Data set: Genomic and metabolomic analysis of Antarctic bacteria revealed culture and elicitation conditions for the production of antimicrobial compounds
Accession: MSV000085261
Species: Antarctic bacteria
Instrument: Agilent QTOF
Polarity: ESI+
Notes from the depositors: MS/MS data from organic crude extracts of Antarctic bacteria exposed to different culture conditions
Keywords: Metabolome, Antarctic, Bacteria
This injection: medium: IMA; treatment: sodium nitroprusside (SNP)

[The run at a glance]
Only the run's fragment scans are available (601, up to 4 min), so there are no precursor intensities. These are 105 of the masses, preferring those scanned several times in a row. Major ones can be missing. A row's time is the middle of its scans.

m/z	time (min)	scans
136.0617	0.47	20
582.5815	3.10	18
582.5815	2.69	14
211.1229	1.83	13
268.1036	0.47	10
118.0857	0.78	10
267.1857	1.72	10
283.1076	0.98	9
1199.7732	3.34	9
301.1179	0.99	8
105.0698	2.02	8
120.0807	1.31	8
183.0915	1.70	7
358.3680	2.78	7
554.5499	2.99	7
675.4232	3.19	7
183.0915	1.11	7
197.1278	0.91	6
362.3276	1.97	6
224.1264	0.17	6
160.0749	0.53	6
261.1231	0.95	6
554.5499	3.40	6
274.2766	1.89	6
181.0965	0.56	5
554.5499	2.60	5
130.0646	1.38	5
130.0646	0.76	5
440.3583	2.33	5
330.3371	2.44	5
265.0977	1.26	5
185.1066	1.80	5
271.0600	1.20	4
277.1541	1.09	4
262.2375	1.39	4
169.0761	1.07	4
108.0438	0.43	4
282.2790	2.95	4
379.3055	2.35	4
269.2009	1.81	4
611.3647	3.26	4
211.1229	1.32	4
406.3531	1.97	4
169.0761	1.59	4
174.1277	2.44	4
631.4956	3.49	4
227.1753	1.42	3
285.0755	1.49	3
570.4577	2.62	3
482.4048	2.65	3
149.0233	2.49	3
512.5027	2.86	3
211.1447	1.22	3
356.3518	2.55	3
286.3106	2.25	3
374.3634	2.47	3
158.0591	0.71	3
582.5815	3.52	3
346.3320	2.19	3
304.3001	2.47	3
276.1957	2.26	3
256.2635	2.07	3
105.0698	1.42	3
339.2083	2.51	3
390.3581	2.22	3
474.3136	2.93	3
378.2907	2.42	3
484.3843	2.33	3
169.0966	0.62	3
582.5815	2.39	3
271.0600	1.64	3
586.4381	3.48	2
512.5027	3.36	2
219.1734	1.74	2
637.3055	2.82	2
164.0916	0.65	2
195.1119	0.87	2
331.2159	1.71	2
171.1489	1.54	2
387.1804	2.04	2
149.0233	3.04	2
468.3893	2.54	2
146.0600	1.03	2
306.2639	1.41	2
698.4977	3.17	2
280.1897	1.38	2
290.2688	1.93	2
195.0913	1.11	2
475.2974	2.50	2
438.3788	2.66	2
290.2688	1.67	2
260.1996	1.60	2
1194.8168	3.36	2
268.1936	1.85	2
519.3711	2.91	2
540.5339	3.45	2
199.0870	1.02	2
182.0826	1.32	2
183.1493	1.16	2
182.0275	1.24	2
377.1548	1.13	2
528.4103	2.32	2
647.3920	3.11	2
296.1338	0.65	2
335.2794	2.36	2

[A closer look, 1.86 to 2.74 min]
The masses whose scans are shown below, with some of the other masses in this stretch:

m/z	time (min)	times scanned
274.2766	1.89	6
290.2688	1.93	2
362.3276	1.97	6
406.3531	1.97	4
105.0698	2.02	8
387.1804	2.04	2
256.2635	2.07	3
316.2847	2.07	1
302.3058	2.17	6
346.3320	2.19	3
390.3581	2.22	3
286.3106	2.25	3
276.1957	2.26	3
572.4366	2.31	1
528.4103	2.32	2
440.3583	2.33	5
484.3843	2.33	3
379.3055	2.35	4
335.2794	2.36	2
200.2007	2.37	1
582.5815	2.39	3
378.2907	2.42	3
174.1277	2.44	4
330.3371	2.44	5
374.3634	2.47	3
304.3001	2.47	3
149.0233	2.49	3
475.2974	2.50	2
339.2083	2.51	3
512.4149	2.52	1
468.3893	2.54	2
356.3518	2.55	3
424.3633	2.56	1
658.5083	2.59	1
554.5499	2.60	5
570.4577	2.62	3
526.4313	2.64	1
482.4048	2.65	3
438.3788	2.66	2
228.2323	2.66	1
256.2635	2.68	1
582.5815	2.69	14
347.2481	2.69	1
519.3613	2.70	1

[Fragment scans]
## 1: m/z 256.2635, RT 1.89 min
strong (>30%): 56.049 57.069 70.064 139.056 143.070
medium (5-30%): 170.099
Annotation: Ion formula C16H34NO+; adduct and structure open.
Fragment ions: 70.064 C4H8N+ loss of C12H26O; 57.069 C4H9+ loss of C12H25NO; 56.049 C3H6N+

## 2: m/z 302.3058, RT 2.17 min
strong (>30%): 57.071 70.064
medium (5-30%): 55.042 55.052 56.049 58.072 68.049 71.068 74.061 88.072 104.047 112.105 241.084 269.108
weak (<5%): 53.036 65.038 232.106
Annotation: C18H40NO2+; most likely C18H39NO2 as [M+H]+. No structure assigned.
Fragment ions: 74.061 C3H8NO+; 70.064 C4H8N+; 68.049 C4H6N+; 65.038 C5H5+; 57.071 C4H9+; 56.049 C3H6N+
Structure candidates for C18H39NO2 [M+H]+, most likely first: 2,2'-(Tetradecylimino)diethanol, CCCCCCCCCCCCCCN(CCO)CCO (10%); something else (90%)

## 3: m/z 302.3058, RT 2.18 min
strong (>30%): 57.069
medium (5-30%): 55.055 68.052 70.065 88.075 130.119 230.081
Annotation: Ion formula C18H40NO2+; adduct and structure open. Likely class: Organonitrogen compounds.
Fragment ions: 88.075 C4H10NO+; 70.065 C4H8N+; 57.069 C4H9+; 55.055 C4H7+
Structure candidates for C18H39NO2 [M+H]+, most likely first: 2,2'-(Tetradecylimino)diethanol, CCCCCCCCCCCCCCN(CCO)CCO (36%); something else (64%)

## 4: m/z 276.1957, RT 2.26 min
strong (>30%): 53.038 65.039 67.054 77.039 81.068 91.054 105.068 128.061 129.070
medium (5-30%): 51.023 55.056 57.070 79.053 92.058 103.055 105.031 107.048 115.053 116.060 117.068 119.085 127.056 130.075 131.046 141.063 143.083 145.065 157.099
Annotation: Ion formula C17H26NO2+; adduct and structure open.
Fragment ions: 145.065 C10H9O+ loss of C7H17NO; 129.070 C10H9+ loss of C7H17NO2; 119.085 C9H11+ loss of C8H15NO2; 115.053 C9H7+ loss of C8H19NO2; 107.048 C7H7O+ loss of C10H19NO; 105.068 C8H9+ loss of C9H17NO2; 103.055 C8H7+ loss of C9H19NO2; 91.054 C7H7+ loss of C10H19NO2; 81.068 C6H9+ loss of C11H17NO2; 79.053 C6H7+ loss of C11H19NO2; 77.039 C6H5+ loss of C11H21NO2; 67.054 C5H7+; 65.039 C5H5+; 57.070 C4H9+; 53.038 C4H5+; 51.023 C4H3+

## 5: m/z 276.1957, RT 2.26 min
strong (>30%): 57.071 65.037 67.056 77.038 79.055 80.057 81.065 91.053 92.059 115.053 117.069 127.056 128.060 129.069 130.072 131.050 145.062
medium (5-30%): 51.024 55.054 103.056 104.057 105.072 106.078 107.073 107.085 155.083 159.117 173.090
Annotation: Ion formula C17H26NO2+; adduct and structure open.
Fragment ions: 159.117 C12H15+ loss of C5H11NO2; 131.050 C9H7O+ loss of C8H19NO; 129.069 C10H9+ loss of C7H17NO2; 117.069 C9H9+ loss of C8H17NO2; 115.053 C9H7+ loss of C8H19NO2; 107.085 C8H11+ loss of C9H15NO2; 91.053 C7H7+ loss of C10H19NO2; 79.055 C6H7+ loss of C11H19NO2; 77.038 C6H5+ loss of C11H21NO2; 67.056 C5H7+; 57.071 C4H9+; 55.054 C4H7+; 51.024 C4H3+

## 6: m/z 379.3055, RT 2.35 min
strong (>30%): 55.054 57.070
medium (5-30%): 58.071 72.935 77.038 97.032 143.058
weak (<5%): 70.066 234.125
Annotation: Best ion formula, uncertain: C20H43O6+. Another ion of the same compound would help confirm this.
Fragment ions: 77.038 C6H5+; 57.070 C4H9+; 55.054 C4H7+

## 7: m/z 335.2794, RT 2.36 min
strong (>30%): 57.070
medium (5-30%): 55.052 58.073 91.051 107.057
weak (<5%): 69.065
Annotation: C18H39O5+; most likely C18H38O5 as [M+H]+. No structure assigned. This scan alone may not settle the call.
Fragment ions: 57.070 C4H9+
Structure candidates for C18H38O5 [M+H]+, most likely first: 2-[2-[2-(2-decoxyethoxy)ethoxy]ethoxy]ethanol, CCCCCCCCCCOCCOCCOCCOCCO (42%); 2-[2-[2-[2-(3-methylnonoxy)ethoxy]ethoxy]ethoxy]ethanol, CCCCCCC(C)CCOCCOCCOCCOCCO (5%); something else (53%)

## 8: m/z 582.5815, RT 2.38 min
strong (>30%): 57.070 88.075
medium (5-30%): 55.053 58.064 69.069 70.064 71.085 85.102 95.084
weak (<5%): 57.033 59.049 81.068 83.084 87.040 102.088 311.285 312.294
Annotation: Ranked ion formulas (unconfirmed): C37H76NO3+, score 0.74. The first would be C37H75NO3 as [M+H]+. Assuming C37H76NO3+: fragment formulas: 95.084 C7H11+, 88.075 C4H10NO+, 85.102 C6H13+, 71.085 C5H11+, 70.064 C4H8N+, 69.069 C5H9+, 58.064 C3H8N+, 57.070 C4H9+, 55.053 C4H7+. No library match.

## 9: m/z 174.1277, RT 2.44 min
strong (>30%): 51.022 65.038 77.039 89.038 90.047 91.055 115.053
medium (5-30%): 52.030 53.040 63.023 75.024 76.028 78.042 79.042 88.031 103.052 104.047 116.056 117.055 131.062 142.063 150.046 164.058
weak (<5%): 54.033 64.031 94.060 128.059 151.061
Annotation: Ion formula C12H16N+; adduct and structure open.
Fragment ions: 115.053 C9H7+ loss of C3H9N; 91.055 C7H7+ loss of C5H9N; 89.038 C7H5+ loss of C5H11N; 77.039 C6H5+ loss of C6H11N; 65.038 C5H5+ loss of C7H11N; 63.023 C5H3+ loss of C7H13N; 53.040 C4H5+ loss of C8H11N; 51.022 C4H3+ loss of C8H13N

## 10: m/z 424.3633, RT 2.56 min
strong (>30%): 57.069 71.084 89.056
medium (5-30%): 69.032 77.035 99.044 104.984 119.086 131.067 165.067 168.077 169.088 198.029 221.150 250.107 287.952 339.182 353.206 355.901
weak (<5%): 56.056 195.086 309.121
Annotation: Tentatively Laureth-5, CCCCCCCCCCCCOCCOCCOCCOCCOCCO or a related isomer (C22H46O6, [M+NH4]+). This scan alone may not settle the call.
Fragment ions: 195.086 C7H15O6+; 119.086 C9H11+; 99.044 C5H7O2+; 71.084 C5H11+; 69.032 C4H5O+; 57.069 C4H9+

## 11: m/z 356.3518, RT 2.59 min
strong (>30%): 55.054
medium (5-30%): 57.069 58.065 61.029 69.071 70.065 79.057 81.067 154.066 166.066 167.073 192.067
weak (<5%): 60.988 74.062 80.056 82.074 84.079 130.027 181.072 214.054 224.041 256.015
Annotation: Likely n-oleyldiethanolamine, CCCCCCCCC=CCCCCCCCCN(CCO)CCO or a close isomer (C22H45NO2, [M+H]+).
Fragment ions: 70.065 C4H8N+; 69.071 C5H9+; 61.029 C2H5O2+; 58.065 C3H8N+; 57.069 C4H9+; 55.054 C4H7+

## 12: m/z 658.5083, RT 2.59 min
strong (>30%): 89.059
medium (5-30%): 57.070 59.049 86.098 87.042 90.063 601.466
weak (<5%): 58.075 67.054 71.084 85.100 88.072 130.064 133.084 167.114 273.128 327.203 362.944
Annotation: Best ion formula, uncertain: C33H72NO11+.
Fragment ions: 89.059 C4H9O2+; 67.054 C5H7+; 59.049 C3H7O+; 57.070 C4H9+
Structure candidates for C33H68O11 [M+NH4]+, most likely first: C13-Alcohol-10-ethoxylate, CCCCCCCCCCCCCOCCOCCOCCOCCOCCOCCOCCOCCOCCOCCO (14%); something else (86%)

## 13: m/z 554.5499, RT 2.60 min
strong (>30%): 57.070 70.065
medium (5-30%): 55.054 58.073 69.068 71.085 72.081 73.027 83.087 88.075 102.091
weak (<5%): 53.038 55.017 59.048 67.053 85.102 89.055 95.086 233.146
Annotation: Best ion formula, uncertain: C35H72NO3+.
Fragment ions: 95.086 C7H11+; 85.102 C6H13+; 73.027 C3H5O2+; 71.085 C5H11+; 69.068 C5H9+; 67.053 C5H7+; 59.048 C3H7O+; 57.070 C4H9+; 55.054 C4H7+; 55.017 C3H3O+

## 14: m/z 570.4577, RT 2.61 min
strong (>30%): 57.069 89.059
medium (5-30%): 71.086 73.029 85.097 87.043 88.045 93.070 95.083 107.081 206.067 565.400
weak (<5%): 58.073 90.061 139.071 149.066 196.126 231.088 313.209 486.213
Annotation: C29H64NO9+; most likely C29H60O9 as [M+NH4]+. No structure assigned. This scan alone may not settle the call.
Fragment ions: 206.067 C7H12NO6+; 93.070 C7H9+; 89.059 C4H9O2+; 87.043 C4H7O2+; 73.029 C3H5O2+; 71.086 C5H11+; 57.069 C4H9+

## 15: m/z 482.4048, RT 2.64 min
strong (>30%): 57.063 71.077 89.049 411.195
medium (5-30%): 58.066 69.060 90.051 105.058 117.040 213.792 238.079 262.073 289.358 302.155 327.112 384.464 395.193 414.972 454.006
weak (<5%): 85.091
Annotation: Best ion formula, uncertain: C25H56NO7+. This scan alone may not settle the call. Some main peaks are unassigned, so the spectrum may be mixed.

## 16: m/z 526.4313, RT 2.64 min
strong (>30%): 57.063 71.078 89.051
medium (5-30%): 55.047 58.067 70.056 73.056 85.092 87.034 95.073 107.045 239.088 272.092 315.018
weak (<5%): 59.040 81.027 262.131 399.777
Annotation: Best ion formula, uncertain: C27H60NO8+. This scan alone may not settle the call. Some main peaks are unassigned, so the spectrum may be mixed.

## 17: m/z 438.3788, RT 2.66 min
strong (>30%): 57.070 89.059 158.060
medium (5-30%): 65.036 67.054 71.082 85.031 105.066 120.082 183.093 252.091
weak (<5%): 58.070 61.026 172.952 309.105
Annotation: C23H52NO6+; most likely C23H48O6 as [M+NH4]+. No structure assigned. This scan alone may not settle the call.
Fragment ions: 67.054 C5H7+; 57.070 C4H9+
Structure candidates for C23H48O6 [M+NH4]+, most likely first: 2-[2-[2-[2-(2-tridecoxyethoxy)ethoxy]ethoxy]ethoxy]ethanol, CCCCCCCCCCCCCOCCOCCOCCOCCOCCO (21%); something else (79%)

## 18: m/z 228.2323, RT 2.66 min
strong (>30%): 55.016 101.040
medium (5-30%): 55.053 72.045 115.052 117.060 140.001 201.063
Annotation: C14H30NO+; most likely C14H29NO as [M+H]+. No structure assigned. This scan alone may not settle the call.
Fragment ions: 72.045 C3H6NO+ loss of C11H24; 55.053 C4H7+ loss of C10H23NO; 55.016 C3H3O+

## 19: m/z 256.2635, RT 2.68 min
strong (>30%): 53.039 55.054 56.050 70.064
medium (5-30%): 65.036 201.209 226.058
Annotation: Best ion formula, uncertain: C16H34NO+.
Fragment ions: 70.064 C4H8N+ loss of C12H26O; 56.050 C3H6N+; 55.054 C4H7+; 53.039 C4H5+

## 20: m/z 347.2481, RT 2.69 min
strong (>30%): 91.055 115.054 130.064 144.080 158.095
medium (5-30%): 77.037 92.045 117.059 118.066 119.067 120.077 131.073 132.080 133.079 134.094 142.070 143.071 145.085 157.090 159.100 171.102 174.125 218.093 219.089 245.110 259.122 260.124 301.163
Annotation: Best ion formula, uncertain: C24H31N2+.
Fragment ions: 158.095 C11H12N+ loss of C13H19N; 144.080 C10H10N+; 132.080 C9H10N+; 130.064 C9H8N+; 118.066 C8H8N+; 115.054 C9H7+; 91.055 C7H7+; 77.037 C6H5+
Structure candidates for C24H30N2 [M+H]+, most likely first: CC1=CC(C)(C)Nc2ccc(C3(C)CC(C)(C)Nc4ccccc43)cc21 (16%); something else (84%)

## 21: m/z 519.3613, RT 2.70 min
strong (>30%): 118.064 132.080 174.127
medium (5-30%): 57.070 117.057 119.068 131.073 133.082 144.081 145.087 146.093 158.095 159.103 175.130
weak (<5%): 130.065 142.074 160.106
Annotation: Small ions: 144.081 C10H10N+, 57.070 C4H9+. No formula scored well. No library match.

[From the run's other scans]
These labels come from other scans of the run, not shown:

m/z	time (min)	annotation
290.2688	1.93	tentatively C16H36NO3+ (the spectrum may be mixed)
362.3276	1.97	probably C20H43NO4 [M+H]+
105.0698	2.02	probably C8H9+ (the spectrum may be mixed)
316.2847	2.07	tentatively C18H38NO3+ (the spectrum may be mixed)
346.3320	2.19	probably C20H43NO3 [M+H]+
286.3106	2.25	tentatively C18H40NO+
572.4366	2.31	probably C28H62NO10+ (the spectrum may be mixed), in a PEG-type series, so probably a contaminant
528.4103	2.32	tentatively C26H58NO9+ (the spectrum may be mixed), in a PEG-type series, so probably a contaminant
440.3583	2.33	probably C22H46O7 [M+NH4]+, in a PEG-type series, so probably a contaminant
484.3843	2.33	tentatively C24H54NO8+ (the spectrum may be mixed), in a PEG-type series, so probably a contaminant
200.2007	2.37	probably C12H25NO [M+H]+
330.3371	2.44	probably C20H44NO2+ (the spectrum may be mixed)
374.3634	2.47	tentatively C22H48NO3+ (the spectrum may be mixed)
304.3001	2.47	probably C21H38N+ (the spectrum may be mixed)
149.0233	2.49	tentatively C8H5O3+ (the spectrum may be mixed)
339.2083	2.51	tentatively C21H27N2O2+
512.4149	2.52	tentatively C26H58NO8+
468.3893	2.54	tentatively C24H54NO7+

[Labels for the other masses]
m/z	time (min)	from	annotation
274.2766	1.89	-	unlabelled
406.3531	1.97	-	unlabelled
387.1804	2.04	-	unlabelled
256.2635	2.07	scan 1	C16H34NO+
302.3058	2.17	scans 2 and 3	probably C18H39NO2 [M+H]+
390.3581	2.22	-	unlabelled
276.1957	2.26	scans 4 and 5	C17H26NO2+
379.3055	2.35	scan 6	tentatively C20H43O6+
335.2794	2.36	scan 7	probably C18H38O5 [M+H]+
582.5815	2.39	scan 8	unlabelled
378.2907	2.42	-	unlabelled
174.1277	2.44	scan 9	C12H16N+
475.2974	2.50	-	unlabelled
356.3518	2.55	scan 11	likely n-oleyldiethanolamine or an isomer, C22H45NO2 [M+H]+, usually a lab contaminant
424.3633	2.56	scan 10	tentatively Laureth-5 or an isomer, C22H46O6 [M+NH4]+, usually a lab contaminant
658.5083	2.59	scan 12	tentatively C33H72NO11+
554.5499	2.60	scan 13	tentatively C35H72NO3+
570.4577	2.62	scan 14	probably C29H60O9 [M+NH4]+
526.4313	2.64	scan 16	tentatively C27H60NO8+ (the spectrum may be mixed)
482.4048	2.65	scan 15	tentatively C25H56NO7+ (the spectrum may be mixed)
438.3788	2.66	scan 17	probably C23H48O6 [M+NH4]+
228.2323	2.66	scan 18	probably C14H29NO [M+H]+
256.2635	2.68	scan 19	tentatively C16H34NO+
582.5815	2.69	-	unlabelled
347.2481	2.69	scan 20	tentatively C24H31N2+
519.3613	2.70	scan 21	unlabelled